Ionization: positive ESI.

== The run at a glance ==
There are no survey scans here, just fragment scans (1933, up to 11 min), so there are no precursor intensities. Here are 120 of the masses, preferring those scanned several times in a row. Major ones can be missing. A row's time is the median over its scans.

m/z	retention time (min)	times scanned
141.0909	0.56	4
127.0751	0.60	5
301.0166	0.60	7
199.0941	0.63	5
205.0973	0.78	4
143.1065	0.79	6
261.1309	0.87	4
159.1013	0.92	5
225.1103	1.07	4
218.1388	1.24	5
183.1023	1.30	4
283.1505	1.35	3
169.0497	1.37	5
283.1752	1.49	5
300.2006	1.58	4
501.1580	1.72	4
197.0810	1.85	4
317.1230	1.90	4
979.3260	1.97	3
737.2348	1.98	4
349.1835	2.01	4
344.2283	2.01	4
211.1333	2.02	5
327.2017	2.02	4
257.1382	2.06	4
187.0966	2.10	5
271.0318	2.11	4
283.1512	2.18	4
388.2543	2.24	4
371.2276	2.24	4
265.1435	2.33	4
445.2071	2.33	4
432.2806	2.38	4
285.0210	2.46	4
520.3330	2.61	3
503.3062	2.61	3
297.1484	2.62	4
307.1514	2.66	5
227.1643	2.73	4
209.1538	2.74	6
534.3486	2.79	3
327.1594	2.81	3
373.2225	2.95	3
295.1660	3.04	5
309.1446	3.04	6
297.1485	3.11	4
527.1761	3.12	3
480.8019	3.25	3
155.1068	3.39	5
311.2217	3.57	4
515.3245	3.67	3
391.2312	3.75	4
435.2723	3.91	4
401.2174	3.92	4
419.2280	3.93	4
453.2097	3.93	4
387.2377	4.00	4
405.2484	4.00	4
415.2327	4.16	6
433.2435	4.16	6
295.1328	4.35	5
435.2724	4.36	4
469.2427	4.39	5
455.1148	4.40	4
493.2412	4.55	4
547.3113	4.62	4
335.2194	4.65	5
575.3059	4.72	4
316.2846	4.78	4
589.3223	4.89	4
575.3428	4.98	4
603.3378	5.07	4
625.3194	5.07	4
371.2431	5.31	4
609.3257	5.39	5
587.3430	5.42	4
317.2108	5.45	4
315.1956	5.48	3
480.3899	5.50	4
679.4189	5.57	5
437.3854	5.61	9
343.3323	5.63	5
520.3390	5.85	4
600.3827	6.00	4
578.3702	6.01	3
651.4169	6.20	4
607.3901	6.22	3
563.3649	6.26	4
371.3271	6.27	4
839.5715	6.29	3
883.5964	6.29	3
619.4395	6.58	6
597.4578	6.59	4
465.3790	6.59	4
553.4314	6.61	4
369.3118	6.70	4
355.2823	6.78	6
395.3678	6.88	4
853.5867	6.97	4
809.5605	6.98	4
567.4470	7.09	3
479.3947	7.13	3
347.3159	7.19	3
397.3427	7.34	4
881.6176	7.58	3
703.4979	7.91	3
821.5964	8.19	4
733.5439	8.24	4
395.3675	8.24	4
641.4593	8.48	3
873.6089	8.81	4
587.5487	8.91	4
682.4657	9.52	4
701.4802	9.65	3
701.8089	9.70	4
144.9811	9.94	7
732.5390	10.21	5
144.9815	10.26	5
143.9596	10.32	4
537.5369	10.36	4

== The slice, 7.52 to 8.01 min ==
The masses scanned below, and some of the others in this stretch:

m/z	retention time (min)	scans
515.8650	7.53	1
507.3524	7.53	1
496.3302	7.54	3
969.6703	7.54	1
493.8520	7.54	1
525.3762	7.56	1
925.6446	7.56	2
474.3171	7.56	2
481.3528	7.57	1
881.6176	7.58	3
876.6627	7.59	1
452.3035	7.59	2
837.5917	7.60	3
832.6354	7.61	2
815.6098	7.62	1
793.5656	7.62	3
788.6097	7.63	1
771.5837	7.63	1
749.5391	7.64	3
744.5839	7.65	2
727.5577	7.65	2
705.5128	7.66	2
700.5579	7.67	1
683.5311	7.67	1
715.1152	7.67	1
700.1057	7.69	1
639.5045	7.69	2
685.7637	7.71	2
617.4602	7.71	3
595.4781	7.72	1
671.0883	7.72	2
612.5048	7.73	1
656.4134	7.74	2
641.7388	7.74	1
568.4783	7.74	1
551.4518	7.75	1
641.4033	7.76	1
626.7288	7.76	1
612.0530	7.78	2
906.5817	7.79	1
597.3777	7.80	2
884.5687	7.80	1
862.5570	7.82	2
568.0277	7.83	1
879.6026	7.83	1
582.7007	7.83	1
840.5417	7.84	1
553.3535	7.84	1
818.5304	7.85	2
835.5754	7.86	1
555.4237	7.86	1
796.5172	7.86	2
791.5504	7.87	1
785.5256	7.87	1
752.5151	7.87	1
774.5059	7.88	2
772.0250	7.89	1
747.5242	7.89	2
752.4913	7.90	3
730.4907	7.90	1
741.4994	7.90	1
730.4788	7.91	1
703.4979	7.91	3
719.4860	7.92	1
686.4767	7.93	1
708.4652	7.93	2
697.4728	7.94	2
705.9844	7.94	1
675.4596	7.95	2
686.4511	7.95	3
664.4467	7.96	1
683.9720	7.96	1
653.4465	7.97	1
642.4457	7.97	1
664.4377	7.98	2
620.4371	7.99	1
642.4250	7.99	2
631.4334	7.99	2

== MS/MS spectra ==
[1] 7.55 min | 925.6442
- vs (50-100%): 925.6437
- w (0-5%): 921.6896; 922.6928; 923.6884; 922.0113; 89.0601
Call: Best ion formula, uncertain: C46H94NaO16+. Another ion of the same compound would help confirm this.

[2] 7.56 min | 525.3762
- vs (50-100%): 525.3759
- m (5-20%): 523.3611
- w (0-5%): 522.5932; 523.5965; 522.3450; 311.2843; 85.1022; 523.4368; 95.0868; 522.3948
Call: The ion is C28H54NaO7+. A better scan would help confirm this.

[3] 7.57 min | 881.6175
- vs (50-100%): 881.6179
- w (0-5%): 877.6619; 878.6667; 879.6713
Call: Best ion formula, uncertain: C44H90NaO15+. Another ion of the same compound would help confirm this.

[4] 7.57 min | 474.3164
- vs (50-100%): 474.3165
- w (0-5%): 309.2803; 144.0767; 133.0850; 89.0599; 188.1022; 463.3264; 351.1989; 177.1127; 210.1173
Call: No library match. No formula scored well. Fragments with one fitting formula: 144.0767 C5H10N3O2+, 89.0599 C4H9O2+.

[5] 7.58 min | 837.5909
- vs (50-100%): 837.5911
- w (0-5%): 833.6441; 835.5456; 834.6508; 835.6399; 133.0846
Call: Best ion formula, uncertain: C42H86NaO14+. Another ion of the same compound would help confirm this.

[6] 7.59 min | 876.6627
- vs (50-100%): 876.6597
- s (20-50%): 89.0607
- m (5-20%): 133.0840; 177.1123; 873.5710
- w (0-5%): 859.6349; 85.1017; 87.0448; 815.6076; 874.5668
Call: Best ion formula, uncertain: C44H94NO15+. A better scan would help confirm this.

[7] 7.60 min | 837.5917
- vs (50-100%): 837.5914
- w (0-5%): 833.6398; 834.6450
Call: The ion is C42H86NaO14+. Another ion of the same compound would help confirm this.

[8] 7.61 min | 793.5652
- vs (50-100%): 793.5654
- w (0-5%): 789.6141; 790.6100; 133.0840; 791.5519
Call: Best ion formula, uncertain: C40H82NaO13+. Another ion of the same compound would help confirm this.

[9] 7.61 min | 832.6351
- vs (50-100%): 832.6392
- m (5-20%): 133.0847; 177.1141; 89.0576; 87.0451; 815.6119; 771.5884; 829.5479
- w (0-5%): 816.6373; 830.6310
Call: Best ion formula, uncertain: C42H90NO14+.

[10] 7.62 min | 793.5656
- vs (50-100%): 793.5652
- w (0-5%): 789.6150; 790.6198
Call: Best ion formula, uncertain: C40H82NaO13+. Another ion of the same compound would help confirm this.

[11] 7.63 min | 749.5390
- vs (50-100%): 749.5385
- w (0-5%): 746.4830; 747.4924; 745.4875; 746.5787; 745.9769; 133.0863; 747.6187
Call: Best ion formula, uncertain: C38H78NaO12+. Another ion of the same compound would help confirm this.

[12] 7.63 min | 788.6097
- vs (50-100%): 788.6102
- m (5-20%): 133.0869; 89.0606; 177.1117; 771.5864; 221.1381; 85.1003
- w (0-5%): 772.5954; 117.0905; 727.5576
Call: Ion C40H86NO13+, likely [M+NH4]+ of C40H82O13; structure open.

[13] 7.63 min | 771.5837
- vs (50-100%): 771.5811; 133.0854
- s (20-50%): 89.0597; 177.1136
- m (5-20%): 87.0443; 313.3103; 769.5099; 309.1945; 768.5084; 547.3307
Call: Elutes with scan 12, and together they fit one molecule, C40H82O13, as [M+NH4]+ there and [M+H]+ here. That would make the ion C40H83O13+.
Chance of each structure for C40H82O13 [M+H]+: CCCCCCCCCCCCCCCCOCCOCCOCCOCCOCCOCCOCCOCCOCCOCCOCCOCCO 19%; none of these 81%
Fragment ions: 771.5811: C40H83O13+ (precursor); 547.3307: C24H51O13+; 313.3103: C20H41O2+; 89.0597: C4H9O2+; 87.0443: C4H7O2+

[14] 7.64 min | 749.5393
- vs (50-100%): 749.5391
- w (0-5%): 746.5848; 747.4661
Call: Best ion formula, uncertain: C38H78NaO12+. Another ion of the same compound would help confirm this.

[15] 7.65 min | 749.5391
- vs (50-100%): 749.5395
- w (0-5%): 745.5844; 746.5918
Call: Best ion formula, uncertain: C38H78NaO12+. Another ion of the same compound would help confirm this.

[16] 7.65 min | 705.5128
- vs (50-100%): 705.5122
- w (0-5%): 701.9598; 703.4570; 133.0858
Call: Best ion formula, uncertain: C36H74NaO11+. Another ion of the same compound would help confirm this.

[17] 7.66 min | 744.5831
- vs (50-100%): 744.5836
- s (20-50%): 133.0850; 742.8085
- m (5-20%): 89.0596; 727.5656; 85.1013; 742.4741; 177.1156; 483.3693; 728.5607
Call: Best ion formula, uncertain: C38H82NO12+.

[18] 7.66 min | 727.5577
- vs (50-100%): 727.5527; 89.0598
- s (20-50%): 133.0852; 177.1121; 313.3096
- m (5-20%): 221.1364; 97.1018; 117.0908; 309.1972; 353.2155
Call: Best ion formula, uncertain: C38H79O12+. Confidence 0.58.
Chance of each structure for C38H78O12 [M+H]+: CCCCCCCCCCCCCCCCOCCOCCOCCOCCOCCOCCOCCOCCOCCOCCOCCO 32%; none of these 68%
Fragment ions: 727.5527: C38H79O12+ (precursor); 353.2155: C16H33O8+; 313.3096: C20H41O2+; 117.0908: C6H13O2+; 97.1018: C7H13+; 89.0598: C4H9O2+

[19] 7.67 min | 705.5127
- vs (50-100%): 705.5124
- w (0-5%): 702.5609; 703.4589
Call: Best ion formula, uncertain: C36H74NaO11+. Another ion of the same compound would help confirm this.

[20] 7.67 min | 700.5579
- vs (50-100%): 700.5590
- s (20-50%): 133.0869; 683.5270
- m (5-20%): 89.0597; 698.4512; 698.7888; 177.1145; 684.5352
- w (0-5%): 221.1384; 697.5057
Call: Best ion formula, uncertain: C36H78NO11+.

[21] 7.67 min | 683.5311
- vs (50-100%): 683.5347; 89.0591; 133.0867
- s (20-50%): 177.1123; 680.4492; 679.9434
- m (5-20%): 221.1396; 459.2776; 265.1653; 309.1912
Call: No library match. No formula scored well. Fragments with one fitting formula: 89.0591 C4H9O2+.

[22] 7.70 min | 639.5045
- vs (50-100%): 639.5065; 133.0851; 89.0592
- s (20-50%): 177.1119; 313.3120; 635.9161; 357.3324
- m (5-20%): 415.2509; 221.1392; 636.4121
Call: Best ion formula, uncertain: C34H71O10+. A better scan would help confirm this. Confidence 0.78.
Chance of each structure for C34H70O10 [M+H]+: CCCCCCCCCCCCCCCCOCCOCCOCCOCCOCCOCCOCCOCCOCCO 15%; CC(C)(C)OCCCCCCCCCCCCCCOCCOCCOCCOCCOCCOCCOCCOCCO 4%; none of these 81%

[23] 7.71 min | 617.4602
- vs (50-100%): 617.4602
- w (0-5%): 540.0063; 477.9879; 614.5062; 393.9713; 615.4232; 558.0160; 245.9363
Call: Best ion formula, uncertain: C32H66NaO9+. Another ion of the same compound would help confirm this.

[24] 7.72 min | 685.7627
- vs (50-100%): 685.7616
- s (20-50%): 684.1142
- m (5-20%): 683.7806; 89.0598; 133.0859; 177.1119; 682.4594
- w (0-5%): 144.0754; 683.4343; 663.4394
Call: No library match. No formula scored well. Fragments with one fitting formula: 89.0598 C4H9O2+.

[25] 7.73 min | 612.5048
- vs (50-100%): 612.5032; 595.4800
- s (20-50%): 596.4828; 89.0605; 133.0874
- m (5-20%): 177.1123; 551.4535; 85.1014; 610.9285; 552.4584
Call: Likely CCCCCCCCCCCCCCCCOCCOCCOCCOCCOCCOCCOCCOCCO or a close isomer (C32H66O9, [M+NH4]+). Confidence 0.71.
Fragment ions: 612.5032: C32H70NO9+ (precursor); 595.4800: C32H67O9+ (loss of NH3); 551.4535: C30H63O8+ (loss of C2H7NO); 85.1014: C6H13+

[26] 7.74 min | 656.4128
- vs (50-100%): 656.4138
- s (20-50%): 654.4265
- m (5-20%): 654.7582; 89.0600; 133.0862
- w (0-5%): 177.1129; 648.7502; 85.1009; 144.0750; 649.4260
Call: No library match. No formula scored well. Fragments with one fitting formula: 89.0600 C4H9O2+, 85.1009 C6H13+.

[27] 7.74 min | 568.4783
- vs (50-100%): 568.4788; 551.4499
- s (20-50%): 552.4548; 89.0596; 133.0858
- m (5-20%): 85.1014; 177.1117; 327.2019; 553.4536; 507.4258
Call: [M+NH4]+ of C30H62O8; a weak lead is CCCCCCCCCCCCCCCCOCCOCCOCCOCCOCCOCCOCCO or something close to it. Confidence 0.65.
Fragment ions: 568.4788: C30H66NO8+ (precursor); 551.4499: C30H63O8+ (loss of NH3); 507.4258: C28H59O7+ (loss of C2H7NO); 327.2019: C14H31O8+; 85.1014: C6H13+

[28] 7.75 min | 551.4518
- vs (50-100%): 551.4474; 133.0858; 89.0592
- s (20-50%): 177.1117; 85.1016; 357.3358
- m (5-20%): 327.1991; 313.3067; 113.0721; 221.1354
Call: Appears at about the same time as scan 27, and together they fit one molecule, C30H62O8, as [M+NH4]+ there and [M+H]+ here. Without that clue: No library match. No formula scored well. Fragments with one fitting formula: 89.0592 C4H9O2+, 85.1016 C6H13+.

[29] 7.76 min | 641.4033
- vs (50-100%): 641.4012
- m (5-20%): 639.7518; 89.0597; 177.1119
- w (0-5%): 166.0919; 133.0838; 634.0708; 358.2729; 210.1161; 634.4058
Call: Best ion formula, uncertain: C36H58NaO8+. A better scan would help confirm this.

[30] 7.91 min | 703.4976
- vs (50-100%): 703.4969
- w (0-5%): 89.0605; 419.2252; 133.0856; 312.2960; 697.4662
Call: Ion C36H72NaO11+, likely [M+Na]+ of C36H72O11; structure open. Confidence 0.70.
Chance of each structure for C36H72O11 [M+Na]+: CCCCCCCCCCCCCCCCCC(=O)OCCOCCOCCOCCOCCOCCOCCOCCOCCO 41%; CCCCCCCCCCCCCCCCOCCOCCOCCOCCOCCOCCOCCOCCOCCOC(C)=O 4%; CCCCCCCCCCCCCCCCCCOCCOCCOCCOCCOCCOCCOCCC(=O)OCC(O)CO 3%; none of these 52%
Fragment ions: 703.4969: C36H72NaO11+ (precursor); 419.2252: C18H36NaO9+; 89.0605: C4H9O2+

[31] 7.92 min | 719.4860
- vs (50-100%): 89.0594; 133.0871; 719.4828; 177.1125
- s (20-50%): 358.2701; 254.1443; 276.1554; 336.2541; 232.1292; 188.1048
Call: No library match. No formula scored well. Fragments with one fitting formula: 89.0594 C4H9O2+.

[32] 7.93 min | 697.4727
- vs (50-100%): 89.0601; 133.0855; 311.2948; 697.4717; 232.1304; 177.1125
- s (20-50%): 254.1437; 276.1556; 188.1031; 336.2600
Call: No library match. No formula scored well. Fragments with one fitting formula: 89.0601 C4H9O2+.

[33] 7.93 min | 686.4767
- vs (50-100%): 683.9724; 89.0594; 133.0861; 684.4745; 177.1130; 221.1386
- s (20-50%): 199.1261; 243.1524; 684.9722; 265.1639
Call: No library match. No formula scored well. Fragments with one fitting formula: 89.0594 C4H9O2+.

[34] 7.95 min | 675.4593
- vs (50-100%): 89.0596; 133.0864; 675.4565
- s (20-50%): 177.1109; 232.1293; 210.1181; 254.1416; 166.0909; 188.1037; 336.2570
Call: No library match. No formula scored well. Fragments with one fitting formula: 89.0596 C4H9O2+.

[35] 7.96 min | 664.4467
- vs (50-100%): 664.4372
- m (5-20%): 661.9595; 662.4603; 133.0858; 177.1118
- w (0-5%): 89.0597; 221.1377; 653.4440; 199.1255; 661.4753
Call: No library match. No formula scored well. Fragments with one fitting formula: 89.0597 C4H9O2+.

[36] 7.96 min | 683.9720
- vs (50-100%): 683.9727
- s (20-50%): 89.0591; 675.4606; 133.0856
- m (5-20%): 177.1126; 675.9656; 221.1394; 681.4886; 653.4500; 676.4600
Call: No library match. No formula scored well. Fragments with one fitting formula: 89.0591 C4H9O2+.

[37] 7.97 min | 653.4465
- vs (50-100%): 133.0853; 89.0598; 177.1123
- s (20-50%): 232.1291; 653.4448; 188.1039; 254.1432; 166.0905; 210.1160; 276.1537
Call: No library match. No formula scored well. Fragments with one fitting formula: 89.0598 C4H9O2+.

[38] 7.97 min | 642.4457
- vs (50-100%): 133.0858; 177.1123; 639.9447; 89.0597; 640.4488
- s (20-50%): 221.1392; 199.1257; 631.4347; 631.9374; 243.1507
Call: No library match. No formula scored well. Fragments with one fitting formula: 89.0597 C4H9O2+.

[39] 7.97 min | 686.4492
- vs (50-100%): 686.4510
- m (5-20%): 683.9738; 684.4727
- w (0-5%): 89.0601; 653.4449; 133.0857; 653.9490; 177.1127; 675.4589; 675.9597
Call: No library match. No formula scored well. Fragments with one fitting formula: 89.0601 C4H9O2+.

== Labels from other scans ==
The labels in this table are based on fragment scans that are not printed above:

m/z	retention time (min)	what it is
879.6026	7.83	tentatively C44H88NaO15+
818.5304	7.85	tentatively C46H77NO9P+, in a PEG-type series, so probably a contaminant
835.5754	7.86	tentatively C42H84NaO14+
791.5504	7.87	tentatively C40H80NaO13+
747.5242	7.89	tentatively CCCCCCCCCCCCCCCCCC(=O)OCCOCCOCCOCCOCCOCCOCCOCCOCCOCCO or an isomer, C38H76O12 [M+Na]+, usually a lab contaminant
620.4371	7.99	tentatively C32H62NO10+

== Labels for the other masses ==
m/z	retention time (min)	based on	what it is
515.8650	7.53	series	probably an ethoxylated polymer, in a series 44.026 Da apart in neutral mass
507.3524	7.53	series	probably an ethoxylated polymer, in a series 44.026 Da apart in neutral mass
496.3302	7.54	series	probably an ethoxylated polymer, in a series 44.026 Da apart in neutral mass
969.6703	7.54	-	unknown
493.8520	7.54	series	probably an ethoxylated polymer, in a series 44.026 Da apart in neutral mass
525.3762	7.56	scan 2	probably C28H54NaO7+
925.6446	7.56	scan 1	tentatively C46H94NaO16+
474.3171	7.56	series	probably an ethoxylated polymer, in a series 44.026 Da apart in neutral mass
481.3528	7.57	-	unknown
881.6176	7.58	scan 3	tentatively C44H90NaO15+
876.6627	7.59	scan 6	tentatively C44H94NO15+
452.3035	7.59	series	probably an ethoxylated polymer, in a series 44.026 Da apart in neutral mass
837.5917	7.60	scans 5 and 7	tentatively C42H86NaO14+
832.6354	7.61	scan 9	tentatively C42H90NO14+
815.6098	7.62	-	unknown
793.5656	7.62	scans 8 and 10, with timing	probably [M+Na]+ of the molecule that gives 788.6097 (C40H82O13)
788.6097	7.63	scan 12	probably C40H82O13 [M+NH4]+
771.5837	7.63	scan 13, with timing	probably [M+H]+ of the molecule that gives 788.6097 (C40H82O13)
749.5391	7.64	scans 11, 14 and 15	tentatively C38H78NaO12+
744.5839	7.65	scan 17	tentatively C38H82NO12+
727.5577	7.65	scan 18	tentatively C38H79O12+
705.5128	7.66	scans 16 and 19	tentatively C36H74NaO11+
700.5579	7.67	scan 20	tentatively C36H78NO11+
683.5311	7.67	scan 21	unknown
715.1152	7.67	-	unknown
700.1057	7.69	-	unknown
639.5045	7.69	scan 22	tentatively C34H71O10+
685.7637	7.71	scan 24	unknown
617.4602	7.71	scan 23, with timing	probably [M+Na]+ of the molecule that gives 612.5048 (likely CCCCCCCCCCCCCCCCOCCOCCOCCOCCOCCOCCOCCOCCO or an isomer), usually a lab contaminant
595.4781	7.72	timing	probably [M+H]+ of the molecule that gives 612.5048 (likely CCCCCCCCCCCCCCCCOCCOCCOCCOCCOCCOCCOCCOCCO or an isomer), usually a lab contaminant
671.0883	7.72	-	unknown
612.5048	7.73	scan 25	likely CCCCCCCCCCCCCCCCOCCOCCOCCOCCOCCOCCOCCOCCO or an isomer, C32H66O9 [M+NH4]+, usually a lab contaminant
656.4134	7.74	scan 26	unknown
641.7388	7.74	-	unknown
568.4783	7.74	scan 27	tentatively CCCCCCCCCCCCCCCCOCCOCCOCCOCCOCCOCCOCCO or an isomer, C30H62O8 [M+NH4]+, usually a lab contaminant
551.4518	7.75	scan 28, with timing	probably [M+H]+ of the molecule that gives 568.4783 (tentatively CCCCCCCCCCCCCCCCOCCOCCOCCOCCOCCOCCOCCO or an isomer), usually a lab contaminant
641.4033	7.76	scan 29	tentatively C36H58NaO8+, in a PEG-type series, so probably a contaminant
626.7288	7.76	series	probably an ethoxylated polymer, in a series 44.026 Da apart in neutral mass
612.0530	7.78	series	probably an ethoxylated polymer, in a series 44.026 Da apart in neutral mass
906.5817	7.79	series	probably an ethoxylated polymer, in a series 44.026 Da apart in neutral mass
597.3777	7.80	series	probably an ethoxylated polymer, in a series 44.026 Da apart in neutral mass
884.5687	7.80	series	probably an ethoxylated polymer, in a series 44.026 Da apart in neutral mass
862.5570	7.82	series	probably an ethoxylated polymer, in a series 44.026 Da apart in neutral mass
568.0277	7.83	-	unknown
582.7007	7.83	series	probably an ethoxylated polymer, in a series 44.026 Da apart in neutral mass
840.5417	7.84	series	probably an ethoxylated polymer, in a series 44.026 Da apart in neutral mass
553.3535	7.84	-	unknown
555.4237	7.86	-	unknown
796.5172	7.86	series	probably an ethoxylated polymer, in a series 44.026 Da apart in neutral mass
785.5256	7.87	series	probably an ethoxylated polymer, in a series 44.026 Da apart in neutral mass
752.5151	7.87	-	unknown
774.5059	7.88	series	probably an ethoxylated polymer, in a series 44.026 Da apart in neutral mass
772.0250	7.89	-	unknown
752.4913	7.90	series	probably an ethoxylated polymer, in a series 44.026 Da apart in neutral mass
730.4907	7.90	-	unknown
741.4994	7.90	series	probably an ethoxylated polymer, in a series 44.026 Da apart in neutral mass
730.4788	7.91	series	probably an ethoxylated polymer, in a series 44.026 Da apart in neutral mass
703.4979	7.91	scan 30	probably C36H72O11 [M+Na]+
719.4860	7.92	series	probably an ethoxylated polymer, in a series 44.026 Da apart in neutral mass
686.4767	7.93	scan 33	unknown
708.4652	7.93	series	probably an ethoxylated polymer, in a series 44.026 Da apart in neutral mass
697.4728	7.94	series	probably an ethoxylated polymer, in a series 44.026 Da apart in neutral mass
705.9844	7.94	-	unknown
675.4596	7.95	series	probably an ethoxylated polymer, in a series 44.026 Da apart in neutral mass
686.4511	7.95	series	probably an ethoxylated polymer, in a series 44.026 Da apart in neutral mass
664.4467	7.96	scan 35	unknown
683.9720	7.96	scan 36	unknown
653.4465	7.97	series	probably an ethoxylated polymer, in a series 44.026 Da apart in neutral mass
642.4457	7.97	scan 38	unknown
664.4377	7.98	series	probably an ethoxylated polymer, in a series 44.026 Da apart in neutral mass
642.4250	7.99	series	probably an ethoxylated polymer, in a series 44.026 Da apart in neutral mass
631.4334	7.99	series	probably an ethoxylated polymer, in a series 44.026 Da apart in neutral mass

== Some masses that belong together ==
- At 7.63 min, 3 masses probably come from one molecule, C40H82O13: 788.6097 [M+NH4]+, 771.5837 [M+H]+ and 793.5656 [M+Na]+.
- At 7.73 min, 3 masses probably come from one molecule, likely CCCCCCCCCCCCCCCCOCCOCCOCCOCCOCCOCCOCCOCCO or an isomer (C32H66O9), usually a lab contaminant: 612.5048 [M+NH4]+, 595.4781 [M+H]+ and 617.4602 [M+Na]+.
- At 7.74 min, 2 masses probably come from one molecule, tentatively CCCCCCCCCCCCCCCCOCCOCCOCCOCCOCCOCCOCCO or an isomer (C30H62O8), usually a lab contaminant: 568.4783 [M+NH4]+ and 551.4518 [M+H]+.